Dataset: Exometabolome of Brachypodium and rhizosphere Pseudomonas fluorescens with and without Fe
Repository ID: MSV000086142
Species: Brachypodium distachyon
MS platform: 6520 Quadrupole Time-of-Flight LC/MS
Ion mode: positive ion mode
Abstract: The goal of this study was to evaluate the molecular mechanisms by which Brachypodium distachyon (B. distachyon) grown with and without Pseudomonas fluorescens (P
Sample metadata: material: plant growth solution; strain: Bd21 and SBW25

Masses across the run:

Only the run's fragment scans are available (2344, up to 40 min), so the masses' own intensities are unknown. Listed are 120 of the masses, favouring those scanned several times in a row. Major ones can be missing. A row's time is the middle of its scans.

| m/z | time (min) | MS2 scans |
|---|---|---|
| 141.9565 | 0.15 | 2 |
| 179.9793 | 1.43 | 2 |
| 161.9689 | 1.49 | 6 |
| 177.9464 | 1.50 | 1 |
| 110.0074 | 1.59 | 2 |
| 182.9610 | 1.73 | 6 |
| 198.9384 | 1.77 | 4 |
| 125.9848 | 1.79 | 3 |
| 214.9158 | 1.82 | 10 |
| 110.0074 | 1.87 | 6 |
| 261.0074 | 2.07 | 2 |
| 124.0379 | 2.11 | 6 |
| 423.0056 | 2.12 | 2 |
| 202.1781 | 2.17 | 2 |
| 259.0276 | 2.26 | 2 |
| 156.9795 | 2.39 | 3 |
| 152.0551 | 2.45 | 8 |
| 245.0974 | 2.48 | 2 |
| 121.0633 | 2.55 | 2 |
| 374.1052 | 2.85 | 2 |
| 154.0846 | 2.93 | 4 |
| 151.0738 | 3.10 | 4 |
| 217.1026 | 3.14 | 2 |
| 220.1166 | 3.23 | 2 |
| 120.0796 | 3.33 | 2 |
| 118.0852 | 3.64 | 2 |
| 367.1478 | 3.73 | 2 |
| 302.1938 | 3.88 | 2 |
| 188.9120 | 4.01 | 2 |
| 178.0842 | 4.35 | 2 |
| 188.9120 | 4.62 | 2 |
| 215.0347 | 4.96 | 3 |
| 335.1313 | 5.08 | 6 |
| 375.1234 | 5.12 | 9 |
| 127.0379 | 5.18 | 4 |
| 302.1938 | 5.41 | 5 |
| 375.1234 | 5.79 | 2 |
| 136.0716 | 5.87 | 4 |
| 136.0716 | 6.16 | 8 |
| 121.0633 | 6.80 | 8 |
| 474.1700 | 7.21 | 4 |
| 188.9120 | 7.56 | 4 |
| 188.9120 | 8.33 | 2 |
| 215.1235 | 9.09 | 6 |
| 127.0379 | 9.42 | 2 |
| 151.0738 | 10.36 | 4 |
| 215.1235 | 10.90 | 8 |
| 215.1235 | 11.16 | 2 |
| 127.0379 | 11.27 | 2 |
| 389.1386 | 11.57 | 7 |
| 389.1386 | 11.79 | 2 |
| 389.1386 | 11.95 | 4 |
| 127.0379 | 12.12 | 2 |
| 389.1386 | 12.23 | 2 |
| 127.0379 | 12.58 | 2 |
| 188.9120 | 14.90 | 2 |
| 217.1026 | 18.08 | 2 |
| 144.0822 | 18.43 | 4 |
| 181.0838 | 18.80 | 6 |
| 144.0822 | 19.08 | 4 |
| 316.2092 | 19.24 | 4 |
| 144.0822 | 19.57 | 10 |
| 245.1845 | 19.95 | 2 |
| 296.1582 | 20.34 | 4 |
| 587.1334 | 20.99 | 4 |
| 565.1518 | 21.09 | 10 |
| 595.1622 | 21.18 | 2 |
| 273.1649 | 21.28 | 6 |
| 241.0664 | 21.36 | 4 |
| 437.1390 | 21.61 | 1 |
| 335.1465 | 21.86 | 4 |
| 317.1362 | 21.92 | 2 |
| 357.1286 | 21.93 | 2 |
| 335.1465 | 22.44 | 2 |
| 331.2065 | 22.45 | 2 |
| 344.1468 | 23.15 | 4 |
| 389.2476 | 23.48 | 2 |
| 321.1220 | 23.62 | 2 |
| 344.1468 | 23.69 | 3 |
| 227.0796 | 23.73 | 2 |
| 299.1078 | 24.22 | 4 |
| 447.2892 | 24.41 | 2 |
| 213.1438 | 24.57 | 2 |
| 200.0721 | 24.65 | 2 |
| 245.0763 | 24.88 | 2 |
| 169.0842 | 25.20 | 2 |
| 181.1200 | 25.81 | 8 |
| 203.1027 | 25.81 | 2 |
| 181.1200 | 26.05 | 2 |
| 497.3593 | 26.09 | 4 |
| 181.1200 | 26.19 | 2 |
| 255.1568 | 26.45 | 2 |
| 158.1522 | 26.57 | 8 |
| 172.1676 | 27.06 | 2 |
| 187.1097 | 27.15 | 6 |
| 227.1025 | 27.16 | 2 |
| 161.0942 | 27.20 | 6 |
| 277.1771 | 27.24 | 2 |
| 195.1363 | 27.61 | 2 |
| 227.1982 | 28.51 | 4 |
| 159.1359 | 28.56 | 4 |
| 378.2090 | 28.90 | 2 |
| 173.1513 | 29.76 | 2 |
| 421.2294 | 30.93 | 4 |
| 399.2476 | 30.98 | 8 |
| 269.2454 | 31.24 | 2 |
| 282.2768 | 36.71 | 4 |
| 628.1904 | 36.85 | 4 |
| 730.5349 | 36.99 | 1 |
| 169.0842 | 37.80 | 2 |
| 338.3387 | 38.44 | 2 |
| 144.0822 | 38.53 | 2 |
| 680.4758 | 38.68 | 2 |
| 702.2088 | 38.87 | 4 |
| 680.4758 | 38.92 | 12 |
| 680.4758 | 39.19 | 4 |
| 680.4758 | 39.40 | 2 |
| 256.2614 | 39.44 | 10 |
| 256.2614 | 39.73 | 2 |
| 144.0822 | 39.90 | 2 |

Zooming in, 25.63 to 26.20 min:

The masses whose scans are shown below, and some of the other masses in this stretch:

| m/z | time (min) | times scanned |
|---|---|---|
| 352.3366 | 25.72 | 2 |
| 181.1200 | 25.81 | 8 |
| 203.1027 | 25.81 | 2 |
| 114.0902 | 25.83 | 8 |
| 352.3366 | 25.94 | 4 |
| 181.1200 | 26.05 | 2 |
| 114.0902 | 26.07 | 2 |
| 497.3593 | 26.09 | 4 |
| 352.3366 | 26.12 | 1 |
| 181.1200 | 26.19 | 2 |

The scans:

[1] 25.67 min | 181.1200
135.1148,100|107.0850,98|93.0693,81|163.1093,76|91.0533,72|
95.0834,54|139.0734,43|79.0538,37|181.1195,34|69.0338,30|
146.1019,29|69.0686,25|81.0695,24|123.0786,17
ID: Likely formula C11H16O2 ([M+H]+, ion C11H17O2+). Confidence 0.93.
Peak formulas, by exact mass: 69.0338: C4H5O+ (C7H12O lost); 69.0686: C5H9+ (C6H8O2 lost); 79.0538: C6H7+ (C5H10O2 lost); 81.0695: C6H9+ (C5H8O2 lost); 91.0533: C7H7+ (C4H10O2 lost); 93.0693: C7H9+ (C4H8O2 lost); 107.0850: C8H11+ (C3H6O2 lost); 123.0786: C8H11O+ (C3H6O lost); 135.1148: C10H15+ (CH2O2 lost); 139.0734: C8H11O2+ (C3H6 lost); 163.1093: C11H15O+ (H2O lost); 181.1195: precursor
Candidates for C11H16O2 [M+H]+, with the chance of each: Dihydroactinidiolide, CC1(C)CCCC2(C)OC(=O)C=C12 (13%); something else (87%)

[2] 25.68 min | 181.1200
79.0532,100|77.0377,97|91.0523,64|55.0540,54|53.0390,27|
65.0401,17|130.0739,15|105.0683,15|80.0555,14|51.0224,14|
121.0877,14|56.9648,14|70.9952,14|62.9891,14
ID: Likely formula C11H16O2 ([M+H]+, ion C11H17O2+). Confidence 0.77.
Peak formulas, by exact mass: 51.0224: C4H3+ (C7H14O2 lost); 53.0390: C4H5+ (C7H12O2 lost); 55.0540: C4H7+ (C7H10O2 lost); 77.0377: C6H5+ (C5H12O2 lost); 79.0532: C6H7+ (C5H10O2 lost); 105.0683: C8H9+ (C3H8O2 lost)
Candidates for C11H16O2 [M+H]+, with the chance of each: Dihydroactinidiolide, CC1(C)CCCC2(C)OC(=O)C=C12 (9%); [(2E,4E)-hexa-2,4-dienyl] 3-methylbut-2-enoate, CC=CC=CCOC(=O)C=C(C)C (7%); 4-deoxy-11-methylphomapyrone C, CCc1ccc(C(C)CC)oc1=O (6%); something else (78%)

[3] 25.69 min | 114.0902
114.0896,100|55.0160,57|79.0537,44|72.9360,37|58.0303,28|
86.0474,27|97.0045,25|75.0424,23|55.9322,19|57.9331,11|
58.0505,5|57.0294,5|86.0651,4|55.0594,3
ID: Best ion formula, uncertain: C6H12NO+. Much of the strong signal is not assigned to this ion.

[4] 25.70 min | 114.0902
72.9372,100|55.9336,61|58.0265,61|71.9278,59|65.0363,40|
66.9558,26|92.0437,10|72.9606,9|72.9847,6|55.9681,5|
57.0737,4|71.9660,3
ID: Best ion formula, uncertain: C6H12NO+. Much of the strong signal is not assigned to this ion.

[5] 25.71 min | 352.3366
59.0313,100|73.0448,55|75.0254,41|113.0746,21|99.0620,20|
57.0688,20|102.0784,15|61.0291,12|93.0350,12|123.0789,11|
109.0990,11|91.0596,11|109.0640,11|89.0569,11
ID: By mass alone: 57.0688 C4H9+.

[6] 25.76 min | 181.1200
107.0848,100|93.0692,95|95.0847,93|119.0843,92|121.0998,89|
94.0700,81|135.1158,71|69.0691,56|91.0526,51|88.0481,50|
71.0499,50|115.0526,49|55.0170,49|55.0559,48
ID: Likely formula C11H16O2 ([M+H]+, ion C11H17O2+). Confidence 0.84.
Peak formulas, by exact mass: 55.0170: C3H3O+ (C8H14O lost); 69.0691: C5H9+ (C6H8O2 lost); 91.0526: C7H7+ (C4H10O2 lost); 93.0692: C7H9+ (C4H8O2 lost); 95.0847: C7H11+ (C4H6O2 lost); 107.0848: C8H11+ (C3H6O2 lost); 115.0526: C9H7+; 119.0843: C9H11+ (C2H6O2 lost); 121.0998: C9H13+ (C2H4O2 lost); 135.1158: C10H15+ (CH2O2 lost)
Candidates for C11H16O2 [M+H]+, with the chance of each: Dihydroactinidiolide, CC1(C)CCCC2(C)OC(=O)C=C12 (45%); 4-(4-methylpent-3-enyl)-2,3-dihydropyran-6-one, CC(C)=CCCC1=CC(=O)OCC1 (8%); something else (47%)

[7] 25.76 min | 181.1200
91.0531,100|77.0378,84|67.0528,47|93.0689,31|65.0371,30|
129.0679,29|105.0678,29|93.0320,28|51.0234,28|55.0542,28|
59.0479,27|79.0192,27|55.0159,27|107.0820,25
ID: Likely formula C11H16O2 ([M+H]+, ion C11H17O2+). Confidence 0.85.
Peak formulas, by exact mass: 51.0234: C4H3+ (C7H14O2 lost); 55.0542: C4H7+ (C7H10O2 lost); 59.0479: C3H7O+ (C8H10O lost); 65.0371: C5H5+ (C6H12O2 lost); 67.0528: C5H7+ (C6H10O2 lost); 77.0378: C6H5+ (C5H12O2 lost); 91.0531: C7H7+ (C4H10O2 lost); 93.0320: C6H5O+ (C5H12O lost); 93.0689: C7H9+ (C4H8O2 lost); 129.0679: C10H9+
Candidates for C11H16O2 [M+H]+, with the chance of each: Dihydroactinidiolide, CC1(C)CCCC2(C)OC(=O)C=C12 (45%); C=CC=CC1C(C(=O)OC)C1(C)C (3%); something else (52%)

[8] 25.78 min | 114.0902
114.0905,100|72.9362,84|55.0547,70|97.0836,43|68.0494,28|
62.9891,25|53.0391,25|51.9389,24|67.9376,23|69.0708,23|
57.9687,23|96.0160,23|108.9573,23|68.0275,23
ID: Likely formula C6H11NO ([M+H]+, ion C6H12NO+). Much of the strong signal is not assigned to this ion.

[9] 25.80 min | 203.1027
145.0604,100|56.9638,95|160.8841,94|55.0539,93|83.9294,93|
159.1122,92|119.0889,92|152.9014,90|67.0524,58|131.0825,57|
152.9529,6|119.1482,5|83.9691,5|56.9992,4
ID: Comes out with scan 1, and the two masses fit one molecule, C11H16O2, as [M+H]+ there and [M+Na]+ here. The ion is then C11H16NaO2+.

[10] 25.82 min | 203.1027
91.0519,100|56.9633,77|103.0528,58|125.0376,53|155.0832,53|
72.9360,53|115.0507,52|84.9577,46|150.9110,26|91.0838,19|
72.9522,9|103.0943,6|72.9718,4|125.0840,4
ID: Appears at about the same time as scan 1, and together they fit one molecule, C11H16O2, as [M+H]+ there and [M+Na]+ here. The ion is then C11H16NaO2+.

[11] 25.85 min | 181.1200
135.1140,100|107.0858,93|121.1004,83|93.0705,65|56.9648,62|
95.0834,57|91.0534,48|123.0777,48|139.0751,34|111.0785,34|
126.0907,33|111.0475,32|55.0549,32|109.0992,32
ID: The ion is C11H17O2+. This scan alone may not settle the call.

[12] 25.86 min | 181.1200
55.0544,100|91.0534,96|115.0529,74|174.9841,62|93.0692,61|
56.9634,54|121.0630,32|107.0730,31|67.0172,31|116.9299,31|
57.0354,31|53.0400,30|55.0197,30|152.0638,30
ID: Best ion formula, uncertain: C11H17O2+. Confidence 0.76.
Peak formulas, by exact mass: 55.0544: C4H7+ (C7H10O2 lost); 67.0172: C4H3O+ (C7H14O lost); 91.0534: C7H7+ (C4H10O2 lost); 93.0692: C7H9+ (C4H8O2 lost); 115.0529: C9H7+; 121.0630: C8H9O+ (C3H8O lost)

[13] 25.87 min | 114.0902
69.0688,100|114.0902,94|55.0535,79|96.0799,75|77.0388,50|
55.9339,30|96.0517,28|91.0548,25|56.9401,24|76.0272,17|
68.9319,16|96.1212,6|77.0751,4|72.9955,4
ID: Likely formula C6H11NO ([M+H]+, ion C6H12NO+). This scan alone may not settle the call. Confidence 0.75.
Peak formulas, by exact mass: 55.0535: C4H7+ (C2H5NO lost); 69.0688: C5H9+ (CH3NO lost); 96.0799: C6H10N+ (H2O lost); 114.0902: precursor
Candidates, with the chance of each: Caprolactam, OC1=NCCCCC1 as [M+H]+ (16%); 2-aminohex-5-en-3-one, C=CCC(=O)C(C)N as [M+H]+ (4%); Leucine, CC(C)CC(N)C(=O)O as [M+H-H2O]+ (3%); something else (77%)

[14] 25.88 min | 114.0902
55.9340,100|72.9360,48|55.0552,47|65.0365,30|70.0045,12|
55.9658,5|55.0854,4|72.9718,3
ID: The ion is C6H12NO+. This scan alone may not settle the call. Much of the strong signal is not assigned to this ion.

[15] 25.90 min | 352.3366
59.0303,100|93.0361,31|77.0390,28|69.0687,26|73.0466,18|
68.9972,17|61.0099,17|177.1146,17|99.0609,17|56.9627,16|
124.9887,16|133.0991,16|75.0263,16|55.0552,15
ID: By mass alone: 77.0390 C6H5+, 69.0687 C5H9+.

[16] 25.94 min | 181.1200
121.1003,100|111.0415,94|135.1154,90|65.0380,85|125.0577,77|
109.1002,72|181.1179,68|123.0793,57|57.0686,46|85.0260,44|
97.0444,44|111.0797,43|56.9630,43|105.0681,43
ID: Precursor loses CH2O2 to 135.1154, C4H8 to 125.0577, C2H4O2 to 121.1003. By mass alone: 135.1154 C10H15+, 121.1003 C9H13+, 109.1002 C8H13+, 65.0380 C5H5+, 57.0686 C4H9+.

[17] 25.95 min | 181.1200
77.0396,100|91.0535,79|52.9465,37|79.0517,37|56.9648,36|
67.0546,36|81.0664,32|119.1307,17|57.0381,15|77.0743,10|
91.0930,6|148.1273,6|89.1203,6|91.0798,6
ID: Best ion formula, uncertain: C11H17O2+. This scan alone may not settle the call.

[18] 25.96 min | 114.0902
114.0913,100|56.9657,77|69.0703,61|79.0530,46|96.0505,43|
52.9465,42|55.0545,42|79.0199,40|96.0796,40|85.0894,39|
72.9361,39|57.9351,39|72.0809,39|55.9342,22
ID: The ion is C6H12NO+.

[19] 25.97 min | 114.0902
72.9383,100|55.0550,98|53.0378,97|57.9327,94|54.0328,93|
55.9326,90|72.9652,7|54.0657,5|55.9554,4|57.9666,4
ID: The ion is C6H12NO+. This scan alone may not settle the call.

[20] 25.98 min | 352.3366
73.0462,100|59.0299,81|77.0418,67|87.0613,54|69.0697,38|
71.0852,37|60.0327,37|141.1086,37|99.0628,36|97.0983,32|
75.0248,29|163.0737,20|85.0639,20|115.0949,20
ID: By mass alone: 71.0852 C5H11+, 69.0697 C5H9+.

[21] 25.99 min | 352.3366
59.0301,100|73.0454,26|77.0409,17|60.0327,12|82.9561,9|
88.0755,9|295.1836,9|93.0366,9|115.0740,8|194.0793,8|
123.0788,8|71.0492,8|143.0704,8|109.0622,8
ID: By mass alone: 88.0755 C4H10NO+, 71.0492 C4H7O+.

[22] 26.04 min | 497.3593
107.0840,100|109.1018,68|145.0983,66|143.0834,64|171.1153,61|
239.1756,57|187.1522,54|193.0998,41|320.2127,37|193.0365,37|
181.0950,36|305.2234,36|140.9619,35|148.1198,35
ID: Best ion formula, uncertain: C32H49O4+. Much of the strong signal is not assigned to this ion.

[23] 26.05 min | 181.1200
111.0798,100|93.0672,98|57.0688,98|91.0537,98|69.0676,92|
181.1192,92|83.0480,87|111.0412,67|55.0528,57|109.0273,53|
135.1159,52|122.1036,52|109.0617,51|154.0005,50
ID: Precursor loses CH2O2 to 135.1159. By mass alone: 135.1159 C10H15+, 111.0798 C7H11O+, 91.0537 C7H7+, 57.0688 C4H9+, 55.0528 C4H7+. Often a marker: 91.0537 (benzyl or tropylium); isomers are possible.

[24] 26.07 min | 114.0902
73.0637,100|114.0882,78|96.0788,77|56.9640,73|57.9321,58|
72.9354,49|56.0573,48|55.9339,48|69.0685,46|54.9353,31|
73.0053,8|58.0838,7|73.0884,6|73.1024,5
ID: Precursor loses H2O to 96.0788, CH3NO to 69.0685. By mass alone: 69.0685 C5H9+.

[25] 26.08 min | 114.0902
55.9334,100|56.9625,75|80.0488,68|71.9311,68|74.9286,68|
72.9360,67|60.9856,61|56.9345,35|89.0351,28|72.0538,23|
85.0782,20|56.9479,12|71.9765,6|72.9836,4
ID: Best ion formula, uncertain: C6H12NO+. Much of the strong signal is not assigned to this ion.

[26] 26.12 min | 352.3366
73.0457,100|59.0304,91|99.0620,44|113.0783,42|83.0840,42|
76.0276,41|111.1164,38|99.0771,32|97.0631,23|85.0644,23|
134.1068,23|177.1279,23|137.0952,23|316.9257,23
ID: By mass alone: 111.1164 C8H15+, 85.0644 C5H9O+, 83.0840 C6H11+.

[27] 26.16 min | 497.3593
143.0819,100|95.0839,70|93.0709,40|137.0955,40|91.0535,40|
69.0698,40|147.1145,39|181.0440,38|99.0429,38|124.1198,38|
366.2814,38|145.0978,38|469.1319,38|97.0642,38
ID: Best ion formula, uncertain: C32H49O4+. Much of the strong signal is not assigned to this ion.

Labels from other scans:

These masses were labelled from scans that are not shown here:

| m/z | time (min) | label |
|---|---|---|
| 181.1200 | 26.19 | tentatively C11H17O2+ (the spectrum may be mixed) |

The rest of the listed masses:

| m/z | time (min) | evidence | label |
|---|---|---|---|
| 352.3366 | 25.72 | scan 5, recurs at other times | unknown (perhaps background, or a peak's tail) |
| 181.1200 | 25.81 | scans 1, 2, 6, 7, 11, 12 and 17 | probably C11H16O2 [M+H]+ |
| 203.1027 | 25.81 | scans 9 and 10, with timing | probably [M+Na]+ of the molecule that gives 181.1200 (C11H16O2) |
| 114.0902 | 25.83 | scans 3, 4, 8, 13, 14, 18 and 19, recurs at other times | probably C6H11NO [M+H]+ (the spectrum may be mixed) (perhaps background, or a peak's tail) |
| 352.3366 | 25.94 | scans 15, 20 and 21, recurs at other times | unknown (perhaps background, or a peak's tail) |
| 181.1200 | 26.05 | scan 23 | unknown |
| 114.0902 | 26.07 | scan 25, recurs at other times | tentatively C6H12NO+ (the spectrum may be mixed) (perhaps background, or a peak's tail) |
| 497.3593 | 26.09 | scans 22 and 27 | tentatively C32H49O4+ (the spectrum may be mixed) |
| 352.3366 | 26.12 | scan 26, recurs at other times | unknown (perhaps background, or a peak's tail) |

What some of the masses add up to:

- At 25.81 min, 2 masses probably come from one molecule, C11H16O2: 181.1200 [M+H]+ and 203.1027 [M+Na]+.